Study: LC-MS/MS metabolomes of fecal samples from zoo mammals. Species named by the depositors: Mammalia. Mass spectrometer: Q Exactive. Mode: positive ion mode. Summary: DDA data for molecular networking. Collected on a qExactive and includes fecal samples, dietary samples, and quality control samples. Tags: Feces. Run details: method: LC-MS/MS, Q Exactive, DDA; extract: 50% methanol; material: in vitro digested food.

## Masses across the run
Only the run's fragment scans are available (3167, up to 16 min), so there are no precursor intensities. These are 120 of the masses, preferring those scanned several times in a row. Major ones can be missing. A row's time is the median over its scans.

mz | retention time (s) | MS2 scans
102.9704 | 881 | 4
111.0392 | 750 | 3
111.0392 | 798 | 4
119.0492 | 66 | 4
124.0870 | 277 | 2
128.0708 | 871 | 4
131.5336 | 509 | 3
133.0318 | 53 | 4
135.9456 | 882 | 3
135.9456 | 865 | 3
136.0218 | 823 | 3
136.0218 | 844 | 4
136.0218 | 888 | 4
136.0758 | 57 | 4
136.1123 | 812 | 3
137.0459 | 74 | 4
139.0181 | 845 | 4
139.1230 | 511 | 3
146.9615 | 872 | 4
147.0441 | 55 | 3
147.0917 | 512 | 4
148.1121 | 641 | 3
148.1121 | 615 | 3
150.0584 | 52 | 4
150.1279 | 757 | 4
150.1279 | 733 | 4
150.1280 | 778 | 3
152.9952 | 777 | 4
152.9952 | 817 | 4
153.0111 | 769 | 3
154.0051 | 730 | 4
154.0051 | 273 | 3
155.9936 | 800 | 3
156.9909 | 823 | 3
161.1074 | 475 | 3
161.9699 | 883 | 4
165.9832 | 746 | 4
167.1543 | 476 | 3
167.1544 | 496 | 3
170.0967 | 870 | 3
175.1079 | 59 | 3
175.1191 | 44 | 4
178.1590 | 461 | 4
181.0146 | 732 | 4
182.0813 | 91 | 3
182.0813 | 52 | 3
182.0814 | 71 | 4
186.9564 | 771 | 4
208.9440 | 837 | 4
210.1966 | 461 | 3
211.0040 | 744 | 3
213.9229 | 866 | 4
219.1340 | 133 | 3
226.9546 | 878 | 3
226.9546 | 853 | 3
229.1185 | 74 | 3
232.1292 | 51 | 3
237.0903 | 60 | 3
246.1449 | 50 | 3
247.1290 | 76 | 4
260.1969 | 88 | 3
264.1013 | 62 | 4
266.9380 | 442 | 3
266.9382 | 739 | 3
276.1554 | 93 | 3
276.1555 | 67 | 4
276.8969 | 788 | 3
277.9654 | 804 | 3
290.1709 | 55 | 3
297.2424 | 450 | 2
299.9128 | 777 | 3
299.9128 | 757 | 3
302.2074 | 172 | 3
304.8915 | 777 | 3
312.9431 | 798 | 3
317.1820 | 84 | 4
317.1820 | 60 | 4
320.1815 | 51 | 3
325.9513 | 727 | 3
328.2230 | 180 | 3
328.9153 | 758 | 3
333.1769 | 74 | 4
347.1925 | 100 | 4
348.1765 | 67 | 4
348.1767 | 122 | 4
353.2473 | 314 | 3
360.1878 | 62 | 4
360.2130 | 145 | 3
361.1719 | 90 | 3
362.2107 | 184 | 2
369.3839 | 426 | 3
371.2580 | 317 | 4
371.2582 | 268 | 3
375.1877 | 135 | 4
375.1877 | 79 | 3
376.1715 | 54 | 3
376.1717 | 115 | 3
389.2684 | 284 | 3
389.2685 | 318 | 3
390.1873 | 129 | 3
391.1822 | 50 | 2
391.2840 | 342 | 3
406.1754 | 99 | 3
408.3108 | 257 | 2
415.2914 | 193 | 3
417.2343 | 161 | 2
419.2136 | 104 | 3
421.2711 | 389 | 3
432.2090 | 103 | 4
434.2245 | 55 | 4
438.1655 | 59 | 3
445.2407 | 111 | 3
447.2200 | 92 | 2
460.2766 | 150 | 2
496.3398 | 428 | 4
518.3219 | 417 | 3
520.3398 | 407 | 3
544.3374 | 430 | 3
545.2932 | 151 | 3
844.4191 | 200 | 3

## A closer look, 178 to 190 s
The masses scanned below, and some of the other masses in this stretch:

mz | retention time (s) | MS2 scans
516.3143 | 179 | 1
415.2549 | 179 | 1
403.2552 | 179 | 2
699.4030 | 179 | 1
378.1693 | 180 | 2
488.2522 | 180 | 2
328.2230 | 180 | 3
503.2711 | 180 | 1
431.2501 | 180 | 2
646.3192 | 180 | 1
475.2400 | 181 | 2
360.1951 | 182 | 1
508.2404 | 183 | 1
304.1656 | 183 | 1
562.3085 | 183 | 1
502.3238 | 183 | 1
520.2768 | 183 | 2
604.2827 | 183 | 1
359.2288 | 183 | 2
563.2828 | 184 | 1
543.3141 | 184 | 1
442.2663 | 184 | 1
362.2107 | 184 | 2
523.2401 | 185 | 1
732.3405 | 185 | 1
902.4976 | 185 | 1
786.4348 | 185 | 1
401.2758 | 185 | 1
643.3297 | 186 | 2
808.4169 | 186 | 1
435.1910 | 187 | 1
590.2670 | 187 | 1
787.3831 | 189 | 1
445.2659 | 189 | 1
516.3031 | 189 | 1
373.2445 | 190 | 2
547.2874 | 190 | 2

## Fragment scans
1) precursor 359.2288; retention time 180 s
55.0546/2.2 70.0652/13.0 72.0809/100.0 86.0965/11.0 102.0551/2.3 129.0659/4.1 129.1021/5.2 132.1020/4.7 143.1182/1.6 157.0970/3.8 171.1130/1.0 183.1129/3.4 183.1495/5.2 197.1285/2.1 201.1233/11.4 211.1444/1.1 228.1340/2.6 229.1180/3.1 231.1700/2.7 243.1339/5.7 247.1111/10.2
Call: Ion C16H31N4O5+, likely [M+H]+ of C16H30N4O5; structure open. (p = 0.95).
Annotated peaks: m/z 70.0652 C4H8N+; m/z 72.0809 C4H10N+; m/z 86.0965 C5H12N+; m/z 129.0659 C5H9N2O2+; m/z 129.1021 C6H13N2O+; m/z 132.1020 C6H14NO2+; m/z 183.1495 C10H19N2O+; m/z 201.1233 C9H17N2O3+; m/z 243.1339 C11H19N2O4+

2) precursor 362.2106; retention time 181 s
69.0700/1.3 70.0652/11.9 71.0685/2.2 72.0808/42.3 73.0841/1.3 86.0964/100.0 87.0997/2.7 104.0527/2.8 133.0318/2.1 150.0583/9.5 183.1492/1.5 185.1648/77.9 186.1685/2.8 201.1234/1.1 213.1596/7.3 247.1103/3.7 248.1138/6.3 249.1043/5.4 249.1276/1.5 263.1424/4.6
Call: Ion C16H32N3O4S+, likely [M+H]+ of C16H31N3O4S; structure open. (p = 0.99).
Annotated peaks: m/z 70.0652 C4H8N+; m/z 72.0808 C4H10N+; m/z 86.0964 C5H12N+; m/z 150.0583 C5H12NO2S+; m/z 185.1648 C10H21N2O+; m/z 213.1596 C11H21N2O2+; m/z 263.1424 C11H23N2O3S+ (C5H9NO lost)
Structure candidates for C16H31N3O4S [M+H]+, most likely first: Ile-Val-Met, CCC(C)C(N)C(=O)NC(C(=O)NC(CCSC)C(=O)O)C(C)C (0.19); Leu-Val-Met, CSCCC(NC(=O)C(NC(=O)C(N)CC(C)C)C(C)C)C(=O)O (0.05); Val-Ile-Met, CCC(C)C(NC(=O)C(N)C(C)C)C(=O)NC(CCSC)C(=O)O (0.04); something else (0.72)

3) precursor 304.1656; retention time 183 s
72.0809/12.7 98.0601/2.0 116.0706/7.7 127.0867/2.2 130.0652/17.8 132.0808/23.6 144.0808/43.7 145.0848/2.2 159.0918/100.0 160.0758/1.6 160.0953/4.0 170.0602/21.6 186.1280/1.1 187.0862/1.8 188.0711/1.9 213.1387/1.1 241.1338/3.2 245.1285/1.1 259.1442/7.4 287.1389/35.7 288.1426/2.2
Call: Likely tryptophylvaline, CC(C)C(NC(=O)C(N)Cc1c[nH]c2ccccc12)C(=O)O or a close isomer (C16H21N3O3, [M+H]+). (p = 0.75).
Annotated peaks: m/z 72.0809 C4H10N+; m/z 116.0706 C5H10NO2+; m/z 130.0652 C9H8N+; m/z 132.0808 C9H10N+; m/z 144.0808 C10H10N+; m/z 159.0918 C10H11N2+; m/z 170.0602 C11H8NO+; m/z 259.1442 C15H19N2O2+ (CH3NO lost); m/z 287.1389 C16H19N2O3+ (NH3 lost)

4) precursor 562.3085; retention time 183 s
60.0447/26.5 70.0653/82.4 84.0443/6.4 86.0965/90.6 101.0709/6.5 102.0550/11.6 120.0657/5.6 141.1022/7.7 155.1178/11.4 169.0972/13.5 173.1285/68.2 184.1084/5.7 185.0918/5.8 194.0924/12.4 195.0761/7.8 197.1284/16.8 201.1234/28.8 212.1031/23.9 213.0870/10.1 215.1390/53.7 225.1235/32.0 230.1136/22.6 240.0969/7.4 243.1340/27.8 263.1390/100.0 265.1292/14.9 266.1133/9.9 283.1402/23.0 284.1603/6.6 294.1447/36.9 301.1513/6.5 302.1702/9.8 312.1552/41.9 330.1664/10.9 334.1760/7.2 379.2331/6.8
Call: Best ion formula, uncertain: C24H44N5O10+. (p = 0.57).
Annotated peaks: m/z 60.0447 C2H6NO+; m/z 70.0653 C4H8N+; m/z 84.0443 C4H6NO+; m/z 86.0965 C5H12N+; m/z 101.0709 C4H9N2O+; m/z 102.0550 C4H8NO2+; m/z 120.0657 C4H10NO3+; m/z 141.1022 C7H13N2O+; m/z 155.1178 C8H15N2O+; m/z 169.0972 C8H13N2O2+; m/z 173.1285 C8H17N2O2+; m/z 184.1084 C8H14N3O2+; m/z 185.0918 C8H13N2O3+; m/z 194.0924 C9H12N3O2+; m/z 195.0761 C9H11N2O3+; m/z 197.1284 C10H17N2O2+; m/z 201.1234 C9H17N2O3+; m/z 212.1031 C9H14N3O3+; m/z 213.0870 C9H13N2O4+; m/z 215.1390 C10H19N2O3+; m/z 225.1235 C11H17N2O3+; m/z 230.1136 C9H16N3O4+; m/z 240.0969 C10H14N3O4+; m/z 243.1340 C11H19N2O4+; m/z 263.1390 C14H19N2O3+; m/z 265.1292 C12H17N4O3+; m/z 266.1133 C12H16N3O4+; m/z 283.1402 C12H19N4O4+; m/z 284.1603 C13H22N3O4+; m/z 294.1447 C14H20N3O4+; m/z 301.1513 C12H21N4O5+; m/z 302.1702 C13H24N3O5+; m/z 312.1552 C14H22N3O5+; m/z 330.1664 C14H24N3O6+

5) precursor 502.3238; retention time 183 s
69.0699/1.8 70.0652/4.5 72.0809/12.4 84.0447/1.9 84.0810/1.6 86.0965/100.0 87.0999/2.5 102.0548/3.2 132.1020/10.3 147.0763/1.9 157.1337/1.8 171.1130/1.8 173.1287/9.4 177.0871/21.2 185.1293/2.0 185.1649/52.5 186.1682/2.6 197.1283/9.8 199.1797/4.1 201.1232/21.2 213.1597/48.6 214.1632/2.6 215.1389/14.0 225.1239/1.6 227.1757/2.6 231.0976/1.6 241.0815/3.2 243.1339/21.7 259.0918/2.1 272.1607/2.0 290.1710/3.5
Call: Ion C23H44N5O7+, likely [M+H]+ of C23H43N5O7; structure open. (p = 0.97).
Annotated peaks: m/z 70.0652 C4H8N+; m/z 72.0809 C4H10N+; m/z 86.0965 C5H12N+; m/z 132.1020 C6H14NO2+; m/z 173.1287 C8H17N2O2+; m/z 177.0871 C6H13N2O4+; m/z 185.1649 C10H21N2O+; m/z 197.1283 C10H17N2O2+; m/z 199.1797 C11H23N2O+; m/z 201.1232 C9H17N2O3+; m/z 213.1597 C11H21N2O2+; m/z 215.1389 C10H19N2O3+; m/z 243.1339 C11H19N2O4+

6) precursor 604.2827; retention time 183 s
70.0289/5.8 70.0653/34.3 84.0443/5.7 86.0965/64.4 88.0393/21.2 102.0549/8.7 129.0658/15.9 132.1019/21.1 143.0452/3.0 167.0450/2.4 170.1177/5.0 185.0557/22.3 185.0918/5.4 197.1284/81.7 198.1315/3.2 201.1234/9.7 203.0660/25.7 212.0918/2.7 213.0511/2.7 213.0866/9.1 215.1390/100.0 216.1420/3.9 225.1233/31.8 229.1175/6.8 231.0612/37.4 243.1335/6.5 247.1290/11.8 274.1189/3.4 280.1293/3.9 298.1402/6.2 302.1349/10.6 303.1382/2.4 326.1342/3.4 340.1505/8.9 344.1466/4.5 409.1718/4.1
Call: Best ion formula, uncertain: C25H42N5O12+. (p = 0.56).
Annotated peaks: m/z 70.0289 C3H4NO+; m/z 70.0653 C4H8N+; m/z 84.0443 C4H6NO+; m/z 86.0965 C5H12N+; m/z 88.0393 C3H6NO2+; m/z 102.0549 C4H8NO2+; m/z 129.0658 C5H9N2O2+; m/z 132.1019 C6H14NO2+; m/z 170.1177 C9H16NO2+; m/z 185.0557 C7H9N2O4+; m/z 185.0918 C8H13N2O3+; m/z 197.1284 C10H17N2O2+; m/z 201.1234 C9H17N2O3+; m/z 203.0660 C7H11N2O5+; m/z 213.0866 C9H13N2O4+; m/z 215.1390 C10H19N2O3+; m/z 225.1233 C11H17N2O3+; m/z 229.1175 C10H17N2O4+; m/z 231.0612 C8H11N2O6+; m/z 243.1335 C11H19N2O4+; m/z 247.1290 C10H19N2O5+; m/z 298.1402 C13H20N3O5+; m/z 302.1349 C12H20N3O6+; m/z 340.1505 C15H22N3O6+; m/z 409.1718 C18H25N4O7+
Structure candidates for C25H41N5O12 [M+H]+, most likely first: CCC(C)C(N)C(=O)NC(CCC(=O)O)C(=O)NC(CCC(=O)O)C(=O)NC(C(=O)NC(CC(=O)O)C(=O)O)C(C)C (0.12); CCC(C)C(NC(=O)C(CC(C)C)NC(=O)C(CCC(=O)O)NC(=O)C(CC(=O)O)NC(=O)C(N)CC(=O)O)C(=O)O (in silico) (0.04); something else (0.84)

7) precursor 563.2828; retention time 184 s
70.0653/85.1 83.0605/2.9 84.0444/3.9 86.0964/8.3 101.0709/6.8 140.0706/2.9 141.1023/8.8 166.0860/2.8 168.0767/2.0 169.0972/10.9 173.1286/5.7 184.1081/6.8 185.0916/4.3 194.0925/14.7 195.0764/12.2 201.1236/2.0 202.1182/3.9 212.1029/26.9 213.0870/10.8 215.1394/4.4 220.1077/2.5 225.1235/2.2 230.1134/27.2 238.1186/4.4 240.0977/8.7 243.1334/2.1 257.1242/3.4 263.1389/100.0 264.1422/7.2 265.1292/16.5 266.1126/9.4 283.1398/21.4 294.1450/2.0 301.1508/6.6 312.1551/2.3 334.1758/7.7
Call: Best ion formula, uncertain: C26H39N6O8+. (p = 0.77).
Annotated peaks: m/z 70.0653 C4H8N+; m/z 86.0964 C5H12N+; m/z 101.0709 C4H9N2O+; m/z 141.1023 C7H13N2O+; m/z 169.0972 C8H13N2O2+; m/z 173.1286 C8H17N2O2+; m/z 184.1081 C8H14N3O2+; m/z 185.0916 C8H13N2O3+; m/z 194.0925 C9H12N3O2+; m/z 195.0764 C9H11N2O3+; m/z 212.1029 C9H14N3O3+; m/z 213.0870 C9H13N2O4+; m/z 215.1394 C10H19N2O3+; m/z 230.1134 C9H16N3O4+; m/z 238.1186 C11H16N3O3+; m/z 240.0977 C10H14N3O4+; m/z 263.1389 C14H19N2O3+; m/z 265.1292 C12H17N4O3+; m/z 266.1126 C12H16N3O4+; m/z 283.1398 C12H19N4O4+; m/z 301.1508 C12H21N4O5+; m/z 334.1758 C17H24N3O4+

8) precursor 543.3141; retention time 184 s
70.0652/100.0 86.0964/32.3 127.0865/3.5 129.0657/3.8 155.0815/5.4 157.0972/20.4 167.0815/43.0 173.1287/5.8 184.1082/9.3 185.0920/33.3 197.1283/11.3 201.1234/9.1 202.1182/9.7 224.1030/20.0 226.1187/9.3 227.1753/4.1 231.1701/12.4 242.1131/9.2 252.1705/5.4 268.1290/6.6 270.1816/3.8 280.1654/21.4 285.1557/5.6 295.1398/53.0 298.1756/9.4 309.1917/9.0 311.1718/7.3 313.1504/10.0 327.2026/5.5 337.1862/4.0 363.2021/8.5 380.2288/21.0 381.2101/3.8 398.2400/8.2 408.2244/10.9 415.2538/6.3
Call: Best ion formula, uncertain: C24H43N6O8+. This scan alone may not settle the call. (p = 0.75).
Annotated peaks: m/z 70.0652 C4H8N+; m/z 86.0964 C5H12N+; m/z 155.0815 C7H11N2O2+; m/z 157.0972 C7H13N2O2+; m/z 167.0815 C8H11N2O2+; m/z 173.1287 C8H17N2O2+; m/z 184.1082 C8H14N3O2+; m/z 185.0920 C8H13N2O3+; m/z 197.1283 C10H17N2O2+; m/z 201.1234 C9H17N2O3+; m/z 202.1182 C8H16N3O3+; m/z 224.1030 C10H14N3O3+; m/z 226.1187 C10H16N3O3+; m/z 227.1753 C12H23N2O2+; m/z 231.1701 C11H23N2O3+; m/z 242.1131 C10H16N3O4+; m/z 252.1705 C13H22N3O2+; m/z 268.1290 C12H18N3O4+; m/z 280.1654 C14H22N3O3+; m/z 285.1557 C12H21N4O4+; m/z 295.1398 C13H19N4O4+; m/z 298.1756 C14H24N3O4+; m/z 311.1718 C14H23N4O4+; m/z 313.1504 C13H21N4O5+; m/z 327.2026 C15H27N4O4+; m/z 398.2400 C18H32N5O5+; m/z 408.2244 C19H30N5O5+; m/z 415.2538 C19H35N4O6+

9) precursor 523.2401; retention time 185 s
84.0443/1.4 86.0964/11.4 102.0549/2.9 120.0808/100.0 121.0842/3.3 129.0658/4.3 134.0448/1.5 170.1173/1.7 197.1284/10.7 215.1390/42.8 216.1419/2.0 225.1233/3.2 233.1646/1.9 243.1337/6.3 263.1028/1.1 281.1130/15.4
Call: The ion is C24H35N4O9+. (p = 1.00).
Annotated peaks: m/z 86.0964 C5H12N+; m/z 120.0808 C8H10N+; m/z 129.0658 C5H9N2O2+; m/z 197.1284 C10H17N2O2+; m/z 215.1390 C10H19N2O3+; m/z 243.1337 C11H19N2O4+; m/z 281.1130 C13H17N2O5+

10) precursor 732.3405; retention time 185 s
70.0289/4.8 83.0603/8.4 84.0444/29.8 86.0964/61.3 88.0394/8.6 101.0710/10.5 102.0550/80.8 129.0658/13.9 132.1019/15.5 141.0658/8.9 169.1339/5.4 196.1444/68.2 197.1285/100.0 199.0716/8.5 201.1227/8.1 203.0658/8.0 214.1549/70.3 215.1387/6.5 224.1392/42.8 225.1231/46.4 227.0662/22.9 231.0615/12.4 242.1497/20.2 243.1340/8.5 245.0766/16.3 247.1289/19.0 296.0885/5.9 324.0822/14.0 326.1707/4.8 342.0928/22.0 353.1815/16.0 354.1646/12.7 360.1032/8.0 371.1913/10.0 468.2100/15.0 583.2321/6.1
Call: Best ion formula, uncertain: C30H50N7O14+. (p = 0.58).
Annotated peaks: m/z 70.0289 C3H4NO+; m/z 83.0603 C4H7N2+; m/z 84.0444 C4H6NO+; m/z 86.0964 C5H12N+; m/z 88.0394 C3H6NO2+; m/z 101.0710 C4H9N2O+; m/z 102.0550 C4H8NO2+; m/z 129.0658 C5H9N2O2+; m/z 132.1019 C6H14NO2+; m/z 141.0658 C6H9N2O2+; m/z 169.1339 C9H17N2O+; m/z 196.1444 C10H18N3O+; m/z 197.1285 C10H17N2O2+; m/z 199.0716 C8H11N2O4+; m/z 201.1227 C9H17N2O3+; m/z 203.0658 C7H11N2O5+; m/z 214.1549 C10H20N3O2+; m/z 215.1387 C10H19N2O3+; m/z 224.1392 C11H18N3O2+; m/z 225.1231 C11H17N2O3+; m/z 227.0662 C9H11N2O5+; m/z 242.1497 C11H20N3O3+; m/z 243.1340 C11H19N2O4+; m/z 245.0766 C9H13N2O6+; m/z 247.1289 C10H19N2O5+; m/z 324.0822 C13H14N3O7+; m/z 326.1707 C15H24N3O5+; m/z 342.0928 C13H16N3O8+; m/z 354.1646 C14H22N6O5+•; m/z 360.1032 C13H18N3O9+

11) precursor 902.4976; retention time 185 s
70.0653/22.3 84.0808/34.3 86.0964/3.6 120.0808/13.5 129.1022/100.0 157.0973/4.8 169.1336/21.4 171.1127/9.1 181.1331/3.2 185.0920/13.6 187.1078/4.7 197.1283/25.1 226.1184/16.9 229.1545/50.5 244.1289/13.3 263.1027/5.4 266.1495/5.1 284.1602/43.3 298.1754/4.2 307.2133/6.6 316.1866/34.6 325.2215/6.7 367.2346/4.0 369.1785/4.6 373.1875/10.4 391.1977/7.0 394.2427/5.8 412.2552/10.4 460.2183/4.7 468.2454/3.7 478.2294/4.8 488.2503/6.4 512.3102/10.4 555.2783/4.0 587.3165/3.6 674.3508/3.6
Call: Small ions: 171.1127 C8H15N2O2+, 169.1336 C9H17N2O+, 129.1022 C6H13N2O+, 120.0808 C8H10N+, 84.0808 C5H10N+, 70.0653 C4H8N+. Formula: undetermined. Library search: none.

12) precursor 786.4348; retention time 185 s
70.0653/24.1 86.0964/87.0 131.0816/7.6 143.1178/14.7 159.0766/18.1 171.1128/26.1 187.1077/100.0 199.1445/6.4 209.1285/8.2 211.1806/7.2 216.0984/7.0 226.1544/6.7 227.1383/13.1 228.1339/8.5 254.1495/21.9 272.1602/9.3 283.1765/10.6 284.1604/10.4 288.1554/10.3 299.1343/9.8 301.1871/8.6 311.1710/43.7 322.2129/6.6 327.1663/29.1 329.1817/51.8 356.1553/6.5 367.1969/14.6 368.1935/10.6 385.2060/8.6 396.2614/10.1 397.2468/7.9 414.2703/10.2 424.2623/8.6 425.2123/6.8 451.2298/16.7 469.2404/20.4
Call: Best ion formula, uncertain: C34H60N9O12+. (p = 0.59).
Annotated peaks: m/z 70.0653 C4H8N+; m/z 86.0964 C5H12N+; m/z 131.0816 C5H11N2O2+; m/z 143.1178 C7H15N2O+; m/z 159.0766 C6H11N2O3+; m/z 171.1128 C8H15N2O2+; m/z 187.1077 C8H15N2O3+; m/z 199.1445 C10H19N2O2+; m/z 209.1285 C11H17N2O2+; m/z 211.1806 C12H23N2O+; m/z 226.1544 C11H20N3O2+; m/z 227.1383 C11H19N2O3+; m/z 228.1339 C10H18N3O3+; m/z 254.1495 C12H20N3O3+; m/z 272.1602 C12H22N3O4+; m/z 283.1765 C13H23N4O3+; m/z 284.1604 C13H22N3O4+; m/z 288.1554 C12H22N3O5+; m/z 301.1871 C13H25N4O4+; m/z 322.2129 C17H28N3O3+; m/z 327.1663 C14H23N4O5+; m/z 329.1817 C14H25N4O5+; m/z 356.1553 C13H26NO10+; m/z 385.2060 C16H33O10+; m/z 397.2468 C20H29N8O+

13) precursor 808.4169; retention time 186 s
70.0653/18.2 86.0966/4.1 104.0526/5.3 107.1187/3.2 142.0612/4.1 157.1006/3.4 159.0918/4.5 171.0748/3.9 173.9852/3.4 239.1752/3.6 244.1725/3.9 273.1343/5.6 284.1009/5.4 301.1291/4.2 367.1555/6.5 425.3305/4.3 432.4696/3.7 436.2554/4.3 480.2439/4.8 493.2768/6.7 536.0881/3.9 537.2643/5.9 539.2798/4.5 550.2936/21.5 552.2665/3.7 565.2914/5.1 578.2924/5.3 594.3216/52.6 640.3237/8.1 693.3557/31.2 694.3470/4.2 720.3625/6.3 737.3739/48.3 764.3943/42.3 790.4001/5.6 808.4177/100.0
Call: Best ion formula, uncertain: C34H59N9NaO12+. (p = 0.60).
Annotated peaks: m/z 70.0653 C4H8N+; m/z 86.0966 C5H12N+; m/z 142.0612 C5H8N3O2+; m/z 157.1006 C12H13+; m/z 159.0918 C10H11N2+; m/z 171.0748 C5H12N2NaO3+; m/z 239.1752 C13H23N2O2+; m/z 273.1343 C14H17N4O2+; m/z 640.3237 C21H47N9NaO12+; m/z 808.4177 C34H59N9NaO12+ (precursor)

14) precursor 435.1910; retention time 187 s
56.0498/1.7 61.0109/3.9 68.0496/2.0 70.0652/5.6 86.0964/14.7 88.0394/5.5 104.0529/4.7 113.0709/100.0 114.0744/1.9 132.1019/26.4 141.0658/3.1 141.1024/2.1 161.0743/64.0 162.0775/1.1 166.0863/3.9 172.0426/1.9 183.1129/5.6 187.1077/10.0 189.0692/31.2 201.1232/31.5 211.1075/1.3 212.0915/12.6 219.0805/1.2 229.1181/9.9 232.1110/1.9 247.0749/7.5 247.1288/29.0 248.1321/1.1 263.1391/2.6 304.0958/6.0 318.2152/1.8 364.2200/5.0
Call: Ion C17H31N4O7S+, likely [M+H]+ of C17H30N4O7S; structure open. (p = 1.00). Class: Polypeptides.
Annotated peaks: m/z 70.0652 C4H8N+; m/z 86.0964 C5H12N+; m/z 88.0394 C3H6NO2+; m/z 104.0529 C4H10NS+; m/z 113.0709 C5H9N2O+; m/z 132.1019 C6H14NO2+; m/z 161.0743 C6H13N2OS+; m/z 183.1129 C9H15N2O2+; m/z 187.1077 C8H15N2O3+; m/z 201.1232 C9H17N2O3+; m/z 212.0915 C10H14NO4+; m/z 229.1181 C10H17N2O4+; m/z 247.0749 C9H15N2O4S+; m/z 247.1288 C10H19N2O5+; m/z 304.0958 C11H18N3O5S+
Structure candidates for C17H30N4O7S [M+H]+, most likely first: CSCCC(NC(=O)CN)C(=O)NC(CC(=O)O)C(=O)NC(CC(C)C)C(=O)O (in silico) (0.13); CCC(C)C(NC(=O)C(CC(=O)O)NC(=O)C(CCSC)NC(=O)CN)C(=O)O (in silico) (0.03); something else (0.84)

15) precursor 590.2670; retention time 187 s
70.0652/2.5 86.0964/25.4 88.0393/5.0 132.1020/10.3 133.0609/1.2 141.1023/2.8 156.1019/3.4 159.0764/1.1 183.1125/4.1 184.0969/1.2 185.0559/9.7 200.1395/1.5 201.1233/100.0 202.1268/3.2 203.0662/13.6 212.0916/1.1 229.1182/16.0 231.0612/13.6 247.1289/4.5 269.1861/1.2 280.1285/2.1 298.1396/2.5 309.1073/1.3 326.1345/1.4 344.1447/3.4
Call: Ion C24H40N5O12+, likely [M+H]+ of C24H39N5O12; structure open. (p = 0.94).
Annotated peaks: m/z 86.0964 C5H12N+; m/z 88.0393 C3H6NO2+; m/z 132.1020 C6H14NO2+; m/z 183.1125 C9H15N2O2+; m/z 185.0559 C7H9N2O4+; m/z 201.1233 C9H17N2O3+; m/z 203.0662 C7H11N2O5+; m/z 229.1182 C10H17N2O4+; m/z 231.0612 C8H11N2O6+; m/z 247.1289 C10H19N2O5+

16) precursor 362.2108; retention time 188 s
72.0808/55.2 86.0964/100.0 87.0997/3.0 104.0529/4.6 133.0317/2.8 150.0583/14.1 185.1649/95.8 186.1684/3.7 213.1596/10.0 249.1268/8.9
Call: Ion C16H32N3O4S+, likely [M+H]+ of C16H31N3O4S; structure open. (p = 1.00).
Annotated peaks: m/z 72.0808 C4H10N+; m/z 86.0964 C5H12N+; m/z 104.0529 C4H10NS+; m/z 150.0583 C5H12NO2S+; m/z 185.1649 C10H21N2O+; m/z 213.1596 C11H21N2O2+; m/z 249.1268 C10H21N2O3S+
Structure candidates for C16H31N3O4S [M+H]+, most likely first: Ile-Val-Met, CCC(C)C(N)C(=O)NC(C(=O)NC(CCSC)C(=O)O)C(C)C (0.19); Leu-Val-Met, CSCCC(NC(=O)C(NC(=O)C(N)CC(C)C)C(C)C)C(=O)O (0.05); Val-Ile-Met, CCC(C)C(NC(=O)C(N)C(C)C)C(=O)NC(CCSC)C(=O)O (0.04); something else (0.72)

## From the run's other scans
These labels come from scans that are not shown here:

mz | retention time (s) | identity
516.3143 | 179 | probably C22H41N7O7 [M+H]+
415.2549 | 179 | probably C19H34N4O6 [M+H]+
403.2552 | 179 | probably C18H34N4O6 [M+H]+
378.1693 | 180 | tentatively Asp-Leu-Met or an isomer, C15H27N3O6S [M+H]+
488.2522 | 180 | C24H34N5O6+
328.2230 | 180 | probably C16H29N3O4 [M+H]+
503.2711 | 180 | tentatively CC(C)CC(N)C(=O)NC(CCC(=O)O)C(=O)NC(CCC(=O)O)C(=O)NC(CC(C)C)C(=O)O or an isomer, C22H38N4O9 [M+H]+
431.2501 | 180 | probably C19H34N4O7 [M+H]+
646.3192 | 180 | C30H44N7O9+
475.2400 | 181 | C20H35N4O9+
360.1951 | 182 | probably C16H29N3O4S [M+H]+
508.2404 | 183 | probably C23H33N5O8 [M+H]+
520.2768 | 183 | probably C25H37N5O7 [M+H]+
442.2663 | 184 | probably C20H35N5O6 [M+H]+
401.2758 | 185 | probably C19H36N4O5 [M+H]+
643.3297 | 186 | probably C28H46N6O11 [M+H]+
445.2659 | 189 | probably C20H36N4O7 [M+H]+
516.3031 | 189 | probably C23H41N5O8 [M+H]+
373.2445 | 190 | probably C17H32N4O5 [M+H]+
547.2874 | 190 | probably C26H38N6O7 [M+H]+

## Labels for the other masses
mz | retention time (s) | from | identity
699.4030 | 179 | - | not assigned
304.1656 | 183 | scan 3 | likely tryptophylvaline or an isomer, C16H21N3O3 [M+H]+
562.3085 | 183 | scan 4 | tentatively C24H44N5O10+
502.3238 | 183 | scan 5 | probably C23H43N5O7 [M+H]+
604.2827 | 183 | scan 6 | tentatively C25H42N5O12+
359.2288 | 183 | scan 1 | probably C16H30N4O5 [M+H]+
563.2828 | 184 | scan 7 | tentatively C26H39N6O8+
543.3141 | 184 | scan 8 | tentatively C24H43N6O8+
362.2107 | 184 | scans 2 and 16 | probably C16H31N3O4S [M+H]+
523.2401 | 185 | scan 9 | C24H35N4O9+
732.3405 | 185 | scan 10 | tentatively C30H50N7O14+
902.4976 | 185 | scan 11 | not assigned
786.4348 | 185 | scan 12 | tentatively C34H60N9O12+
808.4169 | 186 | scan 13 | tentatively C34H59N9NaO12+
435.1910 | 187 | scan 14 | probably C17H30N4O7S [M+H]+
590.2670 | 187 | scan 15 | probably C24H39N5O12 [M+H]+
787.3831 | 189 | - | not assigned